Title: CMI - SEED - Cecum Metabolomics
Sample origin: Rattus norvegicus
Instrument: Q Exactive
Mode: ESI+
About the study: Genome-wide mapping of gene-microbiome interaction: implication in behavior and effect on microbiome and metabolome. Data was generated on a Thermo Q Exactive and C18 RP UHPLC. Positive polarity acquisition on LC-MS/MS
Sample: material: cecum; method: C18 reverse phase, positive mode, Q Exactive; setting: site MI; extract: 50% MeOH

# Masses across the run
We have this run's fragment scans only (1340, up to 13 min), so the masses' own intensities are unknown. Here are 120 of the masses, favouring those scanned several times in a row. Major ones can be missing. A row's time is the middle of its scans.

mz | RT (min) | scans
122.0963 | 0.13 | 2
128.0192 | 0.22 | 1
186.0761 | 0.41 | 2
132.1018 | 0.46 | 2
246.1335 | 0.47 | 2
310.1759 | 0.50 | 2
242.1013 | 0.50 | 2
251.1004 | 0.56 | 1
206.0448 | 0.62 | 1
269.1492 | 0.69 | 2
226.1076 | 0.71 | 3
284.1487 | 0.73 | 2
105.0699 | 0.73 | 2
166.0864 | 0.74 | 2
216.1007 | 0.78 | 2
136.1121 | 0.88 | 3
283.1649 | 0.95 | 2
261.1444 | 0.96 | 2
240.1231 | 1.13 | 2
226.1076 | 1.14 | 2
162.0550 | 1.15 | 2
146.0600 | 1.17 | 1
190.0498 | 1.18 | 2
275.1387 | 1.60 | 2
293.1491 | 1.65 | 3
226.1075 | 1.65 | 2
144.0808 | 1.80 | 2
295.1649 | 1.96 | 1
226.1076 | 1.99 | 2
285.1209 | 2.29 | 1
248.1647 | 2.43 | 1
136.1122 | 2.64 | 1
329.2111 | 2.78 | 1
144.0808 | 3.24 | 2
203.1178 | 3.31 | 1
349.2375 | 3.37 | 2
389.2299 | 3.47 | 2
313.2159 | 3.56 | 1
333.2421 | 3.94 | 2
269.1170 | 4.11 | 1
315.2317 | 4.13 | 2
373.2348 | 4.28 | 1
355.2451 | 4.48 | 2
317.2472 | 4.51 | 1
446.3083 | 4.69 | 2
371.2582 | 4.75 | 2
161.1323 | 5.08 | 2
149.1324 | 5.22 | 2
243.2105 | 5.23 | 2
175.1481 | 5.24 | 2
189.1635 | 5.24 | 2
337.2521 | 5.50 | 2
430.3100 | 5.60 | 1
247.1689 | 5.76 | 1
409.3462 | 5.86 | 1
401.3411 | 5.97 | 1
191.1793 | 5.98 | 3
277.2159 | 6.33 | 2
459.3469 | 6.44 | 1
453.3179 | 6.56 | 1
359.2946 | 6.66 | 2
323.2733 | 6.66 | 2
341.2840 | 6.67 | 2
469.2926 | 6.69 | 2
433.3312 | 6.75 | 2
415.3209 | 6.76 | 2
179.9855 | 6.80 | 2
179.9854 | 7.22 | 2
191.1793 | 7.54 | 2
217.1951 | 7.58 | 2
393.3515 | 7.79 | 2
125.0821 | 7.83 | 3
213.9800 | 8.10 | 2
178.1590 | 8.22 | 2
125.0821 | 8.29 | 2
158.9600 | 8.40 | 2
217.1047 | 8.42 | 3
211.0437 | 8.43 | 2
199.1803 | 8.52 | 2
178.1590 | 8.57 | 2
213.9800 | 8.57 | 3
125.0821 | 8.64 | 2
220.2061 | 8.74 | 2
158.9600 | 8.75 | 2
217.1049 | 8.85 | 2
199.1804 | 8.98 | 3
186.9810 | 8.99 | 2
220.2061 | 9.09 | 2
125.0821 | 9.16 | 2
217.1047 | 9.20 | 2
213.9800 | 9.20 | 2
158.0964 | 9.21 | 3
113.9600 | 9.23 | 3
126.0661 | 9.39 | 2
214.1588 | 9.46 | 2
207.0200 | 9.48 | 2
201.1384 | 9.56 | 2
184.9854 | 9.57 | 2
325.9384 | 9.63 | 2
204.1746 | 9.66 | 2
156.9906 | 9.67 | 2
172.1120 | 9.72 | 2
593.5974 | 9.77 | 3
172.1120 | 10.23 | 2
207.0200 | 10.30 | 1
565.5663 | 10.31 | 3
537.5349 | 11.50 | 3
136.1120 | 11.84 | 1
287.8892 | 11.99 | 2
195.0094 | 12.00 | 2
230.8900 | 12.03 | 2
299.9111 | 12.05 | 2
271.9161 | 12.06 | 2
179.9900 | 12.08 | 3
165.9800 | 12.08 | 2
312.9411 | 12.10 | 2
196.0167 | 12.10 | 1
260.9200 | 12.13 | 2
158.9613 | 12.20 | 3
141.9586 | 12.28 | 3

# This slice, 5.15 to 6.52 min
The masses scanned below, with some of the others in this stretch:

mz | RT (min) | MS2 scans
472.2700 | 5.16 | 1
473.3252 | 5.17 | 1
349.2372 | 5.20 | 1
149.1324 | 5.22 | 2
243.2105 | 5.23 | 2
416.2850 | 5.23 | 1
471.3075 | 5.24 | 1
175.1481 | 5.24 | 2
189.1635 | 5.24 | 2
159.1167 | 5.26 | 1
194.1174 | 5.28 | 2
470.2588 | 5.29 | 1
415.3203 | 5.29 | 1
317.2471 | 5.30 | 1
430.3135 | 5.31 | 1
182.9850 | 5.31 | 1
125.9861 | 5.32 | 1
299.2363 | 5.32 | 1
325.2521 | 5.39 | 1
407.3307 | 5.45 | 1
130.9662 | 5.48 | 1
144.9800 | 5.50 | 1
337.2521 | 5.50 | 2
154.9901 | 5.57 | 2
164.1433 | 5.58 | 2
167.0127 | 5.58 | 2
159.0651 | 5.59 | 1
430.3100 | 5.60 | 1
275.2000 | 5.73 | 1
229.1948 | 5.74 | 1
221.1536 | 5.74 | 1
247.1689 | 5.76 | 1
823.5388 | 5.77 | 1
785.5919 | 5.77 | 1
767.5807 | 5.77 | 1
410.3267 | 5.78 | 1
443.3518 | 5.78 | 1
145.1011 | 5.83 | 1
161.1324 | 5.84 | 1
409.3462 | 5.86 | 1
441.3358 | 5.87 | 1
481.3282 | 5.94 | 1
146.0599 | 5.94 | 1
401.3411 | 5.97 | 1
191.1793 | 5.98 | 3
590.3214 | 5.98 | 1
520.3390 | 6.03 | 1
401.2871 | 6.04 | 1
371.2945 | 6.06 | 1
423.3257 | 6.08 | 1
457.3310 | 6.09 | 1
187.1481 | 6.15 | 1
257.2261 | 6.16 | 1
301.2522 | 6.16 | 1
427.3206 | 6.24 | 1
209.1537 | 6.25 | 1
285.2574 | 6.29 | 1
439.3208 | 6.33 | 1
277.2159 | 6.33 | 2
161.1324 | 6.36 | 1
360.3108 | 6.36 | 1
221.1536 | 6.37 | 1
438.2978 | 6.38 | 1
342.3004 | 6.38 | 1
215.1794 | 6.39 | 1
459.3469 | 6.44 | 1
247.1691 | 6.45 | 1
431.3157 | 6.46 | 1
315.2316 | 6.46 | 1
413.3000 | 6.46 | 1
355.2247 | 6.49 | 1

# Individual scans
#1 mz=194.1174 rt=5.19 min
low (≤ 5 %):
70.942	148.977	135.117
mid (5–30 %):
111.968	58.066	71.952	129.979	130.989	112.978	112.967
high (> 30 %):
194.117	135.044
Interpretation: C11H16NO2+; most likely C11H16NO2 as [M]+. No structure assigned. (p = 0.81).
Possible structures for C11H16NO2 [M]+ (probability):
- (4-carboxyphenyl)methyl-trimethylazanium, C[N+](C)(C)Cc1ccc(C(=O)O)cc1, p=0.48
- (3-carboxyphenyl)methyl-trimethylazanium, C[N+](C)(C)Cc1cccc(C(=O)O)c1, p=0.03
- none of these, p=0.49
Annotated peaks:
- m/z 58.066 C3H8N+
- m/z 135.044 C8H7O2+ (C3H9N lost)
- m/z 135.117 C10H15+ (CHNO2 lost)
- m/z 194.117 C11H16NO2+ precursor

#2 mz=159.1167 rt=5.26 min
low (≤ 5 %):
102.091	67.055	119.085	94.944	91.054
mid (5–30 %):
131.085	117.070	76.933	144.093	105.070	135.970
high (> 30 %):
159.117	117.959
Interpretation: C12H15+; most likely C12H16O as [M+H-H2O]+. No structure assigned. A better scan would help confirm this. (p = 0.73).
Possible structures for C12H16O [M+H-H2O]+ (probability):
- 1,6-dimethyl-3,4-dihydro-2H-naphthalen-1-ol, Cc1ccc2c(c1)CCCC2(C)O, p=0.08
- 4,6-dimethyl-1,2,3,4-tetrahydronaphthalen-1-ol, Cc1ccc2c(c1)C(C)CCC2O, p=0.08
- 2,2,4-trimethyl-1,3-dihydroinden-1-ol, Cc1cccc2c1CC(C)(C)C2O, p=0.04
- 2,2,6-trimethyl-1,3-dihydroinden-1-ol, Cc1ccc2c(c1)C(O)C(C)(C)C2, p=0.03
- none of these, p=0.77
Annotated peaks:
- m/z 67.055 C5H7+ (C7H8 lost)
- m/z 91.054 C7H7+ (C5H8 lost)
- m/z 105.070 C8H9+ (C4H6 lost)
- m/z 117.070 C9H9+ (C3H6 lost)
- m/z 119.085 C9H11+ (C3H4 lost)
- m/z 131.085 C10H11+ (C2H4 lost)
- m/z 144.093 C11H12+•
- m/z 159.117 C12H15+ precursor

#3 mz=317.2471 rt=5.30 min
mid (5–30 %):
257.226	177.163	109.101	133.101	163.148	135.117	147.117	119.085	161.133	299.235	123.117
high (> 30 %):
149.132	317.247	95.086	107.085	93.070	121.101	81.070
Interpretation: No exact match. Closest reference: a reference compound, CC(=CCCC(C)C1CCC(C)C12CC=C(C)C(O)C2)CO ([M+H-H2O]+ 289.2526), shifted by +27.9949 (+CO). That gives C21H33O2+. The formula is firmer than the structure.
Annotated peaks:
- m/z 81.070 C6H9+
- m/z 93.070 C7H9+
- m/z 95.086 C7H11+
- m/z 107.085 C8H11+
- m/z 109.101 C8H13+
- m/z 119.085 C9H11+
- m/z 121.101 C9H13+
- m/z 123.117 C9H15+
- m/z 133.101 C10H13+
- m/z 135.117 C10H15+
- m/z 147.117 C11H15+
- m/z 149.132 C11H17+
- m/z 161.133 C12H17+
- m/z 163.148 C12H19+
- m/z 177.163 C13H21+
- m/z 317.247 C21H33O2+ precursor

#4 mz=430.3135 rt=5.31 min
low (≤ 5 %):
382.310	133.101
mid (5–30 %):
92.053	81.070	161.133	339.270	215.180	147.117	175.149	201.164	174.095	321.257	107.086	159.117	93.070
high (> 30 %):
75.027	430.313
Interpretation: C27H44NOS+; most likely C27H47NO3S as [M+H-2H2O]+. No structure assigned. (p = 0.81).
Possible structures for C27H47NO3S [M+H-2H2O]+ (probability):
- CSCCNC(=O)CCC(C)C1CCC2C3C(O)CC4CC(O)CCC4(C)C3CCC12C, p=0.24
- CSCCNC(=O)CCC(C)C1CCC2C3CC(O)C4CC(O)CCC4(C)C3CCC12C (in silico), p=0.11
- CSCCNC(=O)CCC(C)C1CCC2C3CCC4CC(O)CCC4(C)C3CC(O)C12C, p=0.04
- none of these, p=0.61
Annotated peaks:
- m/z 75.027 C3H7S+
- m/z 81.070 C6H9+
- m/z 92.053 C3H10NS+
- m/z 93.070 C7H9+
- m/z 107.086 C8H11+
- m/z 133.101 C10H13+
- m/z 147.117 C11H15+
- m/z 159.117 C12H15+
- m/z 161.133 C12H17+
- m/z 174.095 C8H16NOS+
- m/z 175.149 C13H19+
- m/z 201.164 C15H21+
- m/z 215.180 C16H23+
- m/z 321.257 C24H33+
- m/z 382.310 C26H40NO+ (CH4S lost)
- m/z 430.313 C27H44NOS+ precursor

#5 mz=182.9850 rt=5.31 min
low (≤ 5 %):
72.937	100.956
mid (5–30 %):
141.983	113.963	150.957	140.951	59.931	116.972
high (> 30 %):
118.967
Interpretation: Reads as inorganic or metal-containing ion. (p = 0.80)

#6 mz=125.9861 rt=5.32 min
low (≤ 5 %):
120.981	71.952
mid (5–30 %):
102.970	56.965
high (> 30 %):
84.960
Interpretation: Probably not a sample metabolite as such: calcium adduct ion, CaC3H4NO2+. (p = 0.65)

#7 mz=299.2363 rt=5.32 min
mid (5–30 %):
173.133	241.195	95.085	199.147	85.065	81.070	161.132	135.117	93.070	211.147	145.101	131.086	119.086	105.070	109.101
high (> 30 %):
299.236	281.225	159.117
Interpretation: The ion is C21H31O+. (p = 1.00).
Possible structures for C21H32O2 [M+H-H2O]+ (probability):
- 5beta-pregnan-3,20-dione, CC(=O)C1CCC2C3CCC4CC(=O)CCC4(C)C3CCC12C, p=0.22
- CC(=O)C1CCC2C3CC=C4CCCCC4(C)C3C(O)CC12C, p=0.07
- CC(=O)C1CCC2C3CCC4CC=CCC4(C)C3CC(O)C12C (in silico), p=0.03
- none of these, p=0.68
Annotated peaks:
- m/z 81.070 C6H9+
- m/z 85.065 C5H9O+
- m/z 93.070 C7H9+
- m/z 95.085 C7H11+
- m/z 105.070 C8H9+
- m/z 109.101 C8H13+
- m/z 119.086 C9H11+
- m/z 131.086 C10H11+
- m/z 135.117 C10H15+
- m/z 145.101 C11H13+
- m/z 159.117 C12H15+
- m/z 161.132 C12H17+
- m/z 173.133 C13H17+
- m/z 199.147 C15H19+
- m/z 211.147 C16H19+ (C5H12O lost)
- m/z 241.195 C18H25+ (C3H6O lost)
- m/z 299.236 C21H31O+ precursor

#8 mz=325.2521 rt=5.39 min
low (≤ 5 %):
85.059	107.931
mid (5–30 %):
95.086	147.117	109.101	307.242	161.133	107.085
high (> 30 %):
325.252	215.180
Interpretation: The ion is C23H33O+. (p = 0.97).
Annotated peaks:
- m/z 95.086 C7H11+
- m/z 107.085 C8H11+
- m/z 109.101 C8H13+
- m/z 147.117 C11H15+
- m/z 161.133 C12H17+
- m/z 215.180 C16H23+
- m/z 307.242 C23H31+ (H2O lost)
- m/z 325.252 C23H33O+ precursor

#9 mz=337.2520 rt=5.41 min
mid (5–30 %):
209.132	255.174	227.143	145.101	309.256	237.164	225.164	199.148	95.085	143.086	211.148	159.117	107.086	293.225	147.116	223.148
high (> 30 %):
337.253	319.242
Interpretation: Best ion formula, uncertain: C24H33O+. A better scan would help confirm this. (p = 0.89).
Annotated peaks:
- m/z 95.085 C7H11+
- m/z 107.086 C8H11+
- m/z 143.086 C11H11+
- m/z 145.101 C11H13+
- m/z 147.116 C11H15+
- m/z 159.117 C12H15+
- m/z 199.148 C15H19+
- m/z 209.132 C16H17+
- m/z 211.148 C16H19+
- m/z 223.148 C17H19+
- m/z 225.164 C17H21+
- m/z 227.143 C16H19O+
- m/z 237.164 C18H21+
- m/z 255.174 C18H23O+ (C6H10 lost)
- m/z 293.225 C22H29+ (C2H4O lost)
- m/z 319.242 C24H31+ (H2O lost)
- m/z 337.253 C24H33O+ precursor

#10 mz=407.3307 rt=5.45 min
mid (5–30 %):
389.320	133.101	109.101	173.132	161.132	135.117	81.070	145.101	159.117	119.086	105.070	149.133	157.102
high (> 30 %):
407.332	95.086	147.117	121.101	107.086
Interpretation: The ion is C29H43O+. (p = 0.94).
Annotated peaks:
- m/z 81.070 C6H9+
- m/z 95.086 C7H11+
- m/z 105.070 C8H9+
- m/z 107.086 C8H11+
- m/z 109.101 C8H13+
- m/z 119.086 C9H11+
- m/z 121.101 C9H13+
- m/z 133.101 C10H13+
- m/z 135.117 C10H15+
- m/z 145.101 C11H13+
- m/z 147.117 C11H15+
- m/z 149.133 C11H17+
- m/z 157.102 C12H13+
- m/z 159.117 C12H15+
- m/z 161.132 C12H17+
- m/z 173.132 C13H17+
- m/z 389.320 C29H41+ (H2O lost)
- m/z 407.332 C29H43O+ precursor

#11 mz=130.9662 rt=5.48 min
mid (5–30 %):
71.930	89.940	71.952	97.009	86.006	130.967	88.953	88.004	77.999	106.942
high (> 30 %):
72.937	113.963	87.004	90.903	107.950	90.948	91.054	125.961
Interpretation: Reads as inorganic or metal-containing ion. (p = 0.80)

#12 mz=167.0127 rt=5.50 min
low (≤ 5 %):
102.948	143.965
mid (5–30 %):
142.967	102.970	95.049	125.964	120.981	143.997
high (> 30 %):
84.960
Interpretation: Reads as inorganic or metal-containing ion. (p = 0.80)

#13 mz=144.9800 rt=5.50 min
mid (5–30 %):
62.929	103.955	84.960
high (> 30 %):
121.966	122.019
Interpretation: Reads as inorganic or metal-containing ion. (p = 0.80)

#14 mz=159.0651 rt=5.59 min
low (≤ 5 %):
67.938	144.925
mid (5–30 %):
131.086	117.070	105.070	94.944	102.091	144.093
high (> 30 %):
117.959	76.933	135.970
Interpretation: Reads as inorganic or metal-containing ion. (p = 0.80)

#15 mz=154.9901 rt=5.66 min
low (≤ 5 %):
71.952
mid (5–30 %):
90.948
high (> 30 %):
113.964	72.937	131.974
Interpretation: Reads as inorganic or metal-containing ion. (p = 0.80)

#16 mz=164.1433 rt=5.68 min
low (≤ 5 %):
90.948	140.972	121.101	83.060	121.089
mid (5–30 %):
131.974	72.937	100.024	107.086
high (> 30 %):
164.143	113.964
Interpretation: Reads as inorganic or metal-containing ion. A better scan would help confirm this. (p = 0.78)

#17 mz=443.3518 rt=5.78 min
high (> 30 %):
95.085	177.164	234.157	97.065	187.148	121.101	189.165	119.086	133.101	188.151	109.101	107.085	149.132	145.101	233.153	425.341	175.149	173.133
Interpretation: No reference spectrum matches. No formula scored well. Losses from the precursor: H2O to 425.341. Small ions: 173.133 C13H17+, 149.132 C11H17+, 145.101 C11H13+, 133.101 C10H13+, 121.101 C9H13+, 119.086 C9H11+, 109.101 C8H13+, 107.085 C8H11+, 97.065 C6H9O+, 95.085 C7H11+.

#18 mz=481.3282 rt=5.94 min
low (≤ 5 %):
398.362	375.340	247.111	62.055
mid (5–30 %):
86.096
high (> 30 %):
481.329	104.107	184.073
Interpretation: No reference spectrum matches. No formula scored well. Small ions: 104.107 C5H14NO+, 86.096 C5H12N+.

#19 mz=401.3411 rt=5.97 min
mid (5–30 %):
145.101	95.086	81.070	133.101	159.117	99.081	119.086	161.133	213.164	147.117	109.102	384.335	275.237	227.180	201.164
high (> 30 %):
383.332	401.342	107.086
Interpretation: The ion is C27H45O2+. (p = 1.00). Likely class: Steroids and steroid derivatives.
Annotated peaks:
- m/z 81.070 C6H9+
- m/z 95.086 C7H11+
- m/z 99.081 C6H11O+
- m/z 107.086 C8H11+
- m/z 109.102 C8H13+
- m/z 119.086 C9H11+
- m/z 133.101 C10H13+
- m/z 145.101 C11H13+
- m/z 147.117 C11H15+
- m/z 159.117 C12H15+
- m/z 161.133 C12H17+
- m/z 201.164 C15H21+
- m/z 213.164 C16H21+
- m/z 227.180 C17H23+
- m/z 275.237 C19H31O+
- m/z 383.332 C27H43O+ (H2O lost)
- m/z 401.342 C27H45O2+ precursor

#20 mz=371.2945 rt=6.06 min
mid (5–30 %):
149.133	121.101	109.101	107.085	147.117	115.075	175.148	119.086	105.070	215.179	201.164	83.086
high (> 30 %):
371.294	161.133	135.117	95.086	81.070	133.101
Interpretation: The ion is C25H39O2+. (p = 1.00). Likely class: Steroids and steroid derivatives.
Annotated peaks:
- m/z 81.070 C6H9+
- m/z 83.086 C6H11+
- m/z 95.086 C7H11+
- m/z 105.070 C8H9+
- m/z 107.085 C8H11+
- m/z 109.101 C8H13+
- m/z 115.075 C6H11O2+
- m/z 119.086 C9H11+
- m/z 121.101 C9H13+
- m/z 133.101 C10H13+
- m/z 135.117 C10H15+
- m/z 147.117 C11H15+
- m/z 149.133 C11H17+
- m/z 161.133 C12H17+
- m/z 175.148 C13H19+
- m/z 201.164 C15H21+
- m/z 215.179 C16H23+
- m/z 371.294 C25H39O2+ precursor

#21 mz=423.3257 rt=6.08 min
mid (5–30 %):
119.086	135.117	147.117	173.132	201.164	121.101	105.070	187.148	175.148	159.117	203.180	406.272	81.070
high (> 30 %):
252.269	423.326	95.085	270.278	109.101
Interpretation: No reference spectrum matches. No formula scored well. Small ions: 173.132 C13H17+, 159.117 C12H15+, 147.117 C11H15+, 135.117 C10H15+, 121.101 C9H13+, 119.086 C9H11+, 109.101 C8H13+, 105.070 C8H9+, 95.085 C7H11+, 81.070 C6H9+.

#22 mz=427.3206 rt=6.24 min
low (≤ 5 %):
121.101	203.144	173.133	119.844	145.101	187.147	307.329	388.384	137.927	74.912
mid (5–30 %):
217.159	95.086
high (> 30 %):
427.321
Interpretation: Best ion formula, uncertain: C28H43O3+. (p = 0.81).
Possible structures (probability):
- 3beta,5alpha,9alpha-trihydroxyergosta-7,22-dien-6-one, CC(C)C(C)C=CC(C)C1CCC2C3=CC(=O)C4(O)CC(O)CCC4(C)C3(O)CCC21C as [M+H-H2O]+, p=0.10
- C=C(CCC1(C)OC2OC3CC1C21CCC2C(=CCC4CC(O)CCC42C)C31)C(C)C as [M+H]+, p=0.05
- none of these, p=0.85
Annotated peaks:
- m/z 95.086 C7H11+
- m/z 121.101 C9H13+
- m/z 145.101 C11H13+
- m/z 173.133 C13H17+
- m/z 187.147 C14H19+
- m/z 203.144 C14H19O+
- m/z 217.159 C15H21O+
- m/z 427.321 C28H43O3+ precursor

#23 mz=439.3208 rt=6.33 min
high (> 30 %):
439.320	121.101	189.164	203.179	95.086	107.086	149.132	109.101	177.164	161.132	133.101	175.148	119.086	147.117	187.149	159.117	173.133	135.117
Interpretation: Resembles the [M+H]+ spectrum of 3-Hydroxy-11-ursen-28,13-olide (CC1CCC23CCC4(C)C5(C)CCC6C(C)(C)C(O)CCC6(C)C5C=CC4(OC2=O)C3C1C, m/z 455.3520); the precursor differs by -CH4. So [M+H]+ of C29H42O3. The scaffold is a hypothesis.
Annotated peaks:
- m/z 95.086 C7H11+
- m/z 107.086 C8H11+
- m/z 109.101 C8H13+
- m/z 119.086 C9H11+
- m/z 121.101 C9H13+
- m/z 133.101 C10H13+
- m/z 135.117 C10H15+
- m/z 147.117 C11H15+
- m/z 149.132 C11H17+
- m/z 159.117 C12H15+
- m/z 161.132 C12H17+
- m/z 173.133 C13H17+
- m/z 175.148 C13H19+
- m/z 177.164 C13H21+
- m/z 187.149 C14H19+
- m/z 189.164 C14H21+
- m/z 203.179 C15H23+
- m/z 439.320 C29H43O3+ precursor

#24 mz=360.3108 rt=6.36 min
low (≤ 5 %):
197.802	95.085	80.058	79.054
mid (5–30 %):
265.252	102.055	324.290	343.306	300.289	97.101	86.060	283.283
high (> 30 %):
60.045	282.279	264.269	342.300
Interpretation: C20H41NO4, [M+H]+: Cer 20:0;O3 or an isomer (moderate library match). Sum composition; the individual chains are not resolved. Class: ceramide.
Annotated peaks:
- m/z 60.045 C2H6NO+
- m/z 79.054 C6H7+
- m/z 86.060 C4H8NO+
- m/z 95.085 C7H11+
- m/z 97.101 C7H13+
- m/z 102.055 C4H8NO2+
- m/z 264.269 C18H34N+
- m/z 265.252 C18H33O+
- m/z 282.279 C18H36NO+ (C2H6O3 lost)
- m/z 300.289 C18H38NO2+ (C2H4O2 lost)
- m/z 324.290 C20H38NO2+ (2 H2O lost)
- m/z 342.300 C20H40NO3+ (H2O lost)

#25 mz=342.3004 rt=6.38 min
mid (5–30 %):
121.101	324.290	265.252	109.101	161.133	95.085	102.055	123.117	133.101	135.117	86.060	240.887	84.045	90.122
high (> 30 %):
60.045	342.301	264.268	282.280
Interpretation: Elutes with scan 24, and the two masses fit one molecule, C20H41NO4, as [M+H]+ there and [M+H-H2O]+ here. That would make the ion C20H40NO3+.
Annotated peaks:
- m/z 60.045 C2H6NO+
- m/z 84.045 C4H6NO+
- m/z 86.060 C4H8NO+
- m/z 95.085 C7H11+
- m/z 102.055 C4H8NO2+
- m/z 109.101 C8H13+
- m/z 121.101 C9H13+
- m/z 123.117 C9H15+
- m/z 133.101 C10H13+
- m/z 135.117 C10H15+
- m/z 161.133 C12H17+
- m/z 264.268 C18H34N+ (C2H6O3 lost)
- m/z 265.252 C18H33O+ (C2H7NO2 lost)
- m/z 282.280 C18H36NO+ (C2H4O2 lost)
- m/z 324.290 C20H38NO2+ (H2O lost)
- m/z 342.301 C20H40NO3+ precursor

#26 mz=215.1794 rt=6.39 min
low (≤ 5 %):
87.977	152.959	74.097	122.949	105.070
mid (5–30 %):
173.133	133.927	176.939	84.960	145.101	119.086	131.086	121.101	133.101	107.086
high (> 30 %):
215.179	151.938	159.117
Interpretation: The ion is C16H23+. A better scan would help confirm this.

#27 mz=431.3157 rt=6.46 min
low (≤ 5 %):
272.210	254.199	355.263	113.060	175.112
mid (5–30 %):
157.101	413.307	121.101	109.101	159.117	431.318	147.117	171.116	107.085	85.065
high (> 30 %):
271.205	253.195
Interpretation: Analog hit: diosgenin | CC1CCC2(OC1)OC1CC3C4CC=C5CC(O)CCC5(C)C4CCC3(C)C1C2C | [M+H]+ | delta +15.9949 | +O. Formula C27H42O4, [M+H]+. The formula is firmer than the structure.
Annotated peaks:
- m/z 107.085 C8H11+
- m/z 109.101 C8H13+
- m/z 121.101 C9H13+
- m/z 147.117 C11H15+
- m/z 157.101 C12H13+
- m/z 159.117 C12H15+
- m/z 171.116 C13H15+
- m/z 175.112 C12H15O+
- m/z 253.195 C19H25+
- m/z 271.205 C19H27O+
- m/z 431.318 C27H43O4+ precursor

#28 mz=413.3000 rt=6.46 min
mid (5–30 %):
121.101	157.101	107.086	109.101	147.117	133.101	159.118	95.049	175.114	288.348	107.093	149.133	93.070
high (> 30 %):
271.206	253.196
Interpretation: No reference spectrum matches. Tentative formulas, best first: C22H41N2O5+ 0.31. Small ions: 157.101 C12H13+, 147.117 C11H15+, 133.101 C10H13+, 121.101 C9H13+, 109.101 C8H13+, 107.086 C8H11+, 95.049 C6H7O+, 93.070 C7H9+.

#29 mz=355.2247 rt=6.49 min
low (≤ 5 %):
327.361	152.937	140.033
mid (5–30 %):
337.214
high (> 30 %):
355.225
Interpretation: Best ion formula, uncertain: C21H32NaO3+. A better scan would help confirm this.

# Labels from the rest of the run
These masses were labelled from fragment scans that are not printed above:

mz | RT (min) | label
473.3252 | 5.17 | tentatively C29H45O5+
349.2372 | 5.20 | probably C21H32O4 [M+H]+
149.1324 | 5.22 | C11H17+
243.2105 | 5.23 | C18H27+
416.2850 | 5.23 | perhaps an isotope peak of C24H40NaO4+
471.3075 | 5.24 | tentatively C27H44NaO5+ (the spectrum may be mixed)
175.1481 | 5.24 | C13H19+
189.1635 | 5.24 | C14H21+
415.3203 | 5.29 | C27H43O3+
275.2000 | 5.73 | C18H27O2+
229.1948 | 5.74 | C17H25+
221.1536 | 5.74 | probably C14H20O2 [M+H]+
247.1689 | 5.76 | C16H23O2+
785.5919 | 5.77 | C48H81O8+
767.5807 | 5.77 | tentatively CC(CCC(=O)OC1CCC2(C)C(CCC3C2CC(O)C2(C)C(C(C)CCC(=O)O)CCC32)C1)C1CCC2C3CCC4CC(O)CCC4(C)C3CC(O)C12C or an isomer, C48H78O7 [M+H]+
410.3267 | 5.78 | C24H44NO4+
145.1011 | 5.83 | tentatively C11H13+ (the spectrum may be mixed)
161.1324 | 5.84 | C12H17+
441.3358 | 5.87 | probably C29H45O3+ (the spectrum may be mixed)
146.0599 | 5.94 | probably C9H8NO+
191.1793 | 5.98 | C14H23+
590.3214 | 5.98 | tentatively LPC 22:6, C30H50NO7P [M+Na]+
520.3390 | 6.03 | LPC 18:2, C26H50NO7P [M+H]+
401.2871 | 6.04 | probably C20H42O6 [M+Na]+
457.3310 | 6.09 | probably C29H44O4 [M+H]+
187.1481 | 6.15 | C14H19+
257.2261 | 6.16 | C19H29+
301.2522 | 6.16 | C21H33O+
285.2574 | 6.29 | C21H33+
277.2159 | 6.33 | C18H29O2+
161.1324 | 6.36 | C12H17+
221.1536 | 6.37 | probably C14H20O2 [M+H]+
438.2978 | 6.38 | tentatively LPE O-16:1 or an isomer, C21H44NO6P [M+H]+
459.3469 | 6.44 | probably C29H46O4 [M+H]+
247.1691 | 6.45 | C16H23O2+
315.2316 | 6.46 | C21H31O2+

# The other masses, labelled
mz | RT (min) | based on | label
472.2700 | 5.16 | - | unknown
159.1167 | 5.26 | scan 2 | probably C12H16O [M+H-H2O]+
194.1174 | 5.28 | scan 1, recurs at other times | probably C11H16NO2 [M]+ (perhaps background, or a peak's tail)
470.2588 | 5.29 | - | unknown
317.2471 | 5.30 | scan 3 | C21H33O2+
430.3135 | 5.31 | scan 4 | probably C27H47NO3S [M+H-2H2O]+
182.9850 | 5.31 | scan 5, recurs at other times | probably an inorganic or metal-containing ion (perhaps background, or a peak's tail)
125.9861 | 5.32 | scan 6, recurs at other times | probably a calcium adduct ion (perhaps background, or a peak's tail)
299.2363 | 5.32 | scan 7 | C21H31O+
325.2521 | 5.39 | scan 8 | C23H33O+
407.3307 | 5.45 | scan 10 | C29H43O+
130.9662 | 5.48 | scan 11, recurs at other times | probably an inorganic or metal-containing ion (perhaps background, or a peak's tail)
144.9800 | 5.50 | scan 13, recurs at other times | probably an inorganic or metal-containing ion (perhaps background, or a peak's tail)
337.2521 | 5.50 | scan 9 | tentatively C24H33O+
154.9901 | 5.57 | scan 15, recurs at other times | probably an inorganic or metal-containing ion (perhaps background, or a peak's tail)
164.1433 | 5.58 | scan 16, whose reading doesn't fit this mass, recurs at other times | unknown (perhaps background, or a peak's tail)
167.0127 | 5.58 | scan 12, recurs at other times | probably an inorganic or metal-containing ion (perhaps background, or a peak's tail)
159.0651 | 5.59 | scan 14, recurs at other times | probably an inorganic or metal-containing ion (perhaps background, or a peak's tail)
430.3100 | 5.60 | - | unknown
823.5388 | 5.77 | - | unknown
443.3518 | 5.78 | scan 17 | unknown
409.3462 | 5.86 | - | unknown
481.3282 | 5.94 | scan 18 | unknown
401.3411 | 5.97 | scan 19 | C27H45O2+
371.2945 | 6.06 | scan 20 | C25H39O2+
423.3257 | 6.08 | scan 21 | unknown
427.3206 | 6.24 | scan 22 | tentatively C28H43O3+
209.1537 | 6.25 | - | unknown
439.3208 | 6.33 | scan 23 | probably C29H42O3 [M+H]+
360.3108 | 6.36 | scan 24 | tentatively Cer 20:0;O3 or an isomer, C20H41NO4 [M+H]+
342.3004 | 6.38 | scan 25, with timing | probably [M+H-H2O]+ of the molecule that gives 360.3108 (tentatively Cer 20:0;O3 or an isomer)
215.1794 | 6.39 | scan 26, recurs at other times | probably C16H23+ (perhaps background, or a peak's tail)
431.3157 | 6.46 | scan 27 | probably C27H42O4 [M+H]+
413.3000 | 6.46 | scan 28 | unknown
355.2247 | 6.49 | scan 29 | tentatively C21H32NaO3+

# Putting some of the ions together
- At 6.36 min, 2 masses probably come from one molecule, tentatively Cer 20:0;O3 or an isomer (C20H41NO4): 360.3108 [M+H]+ and 342.3004 [M+H-H2O]+.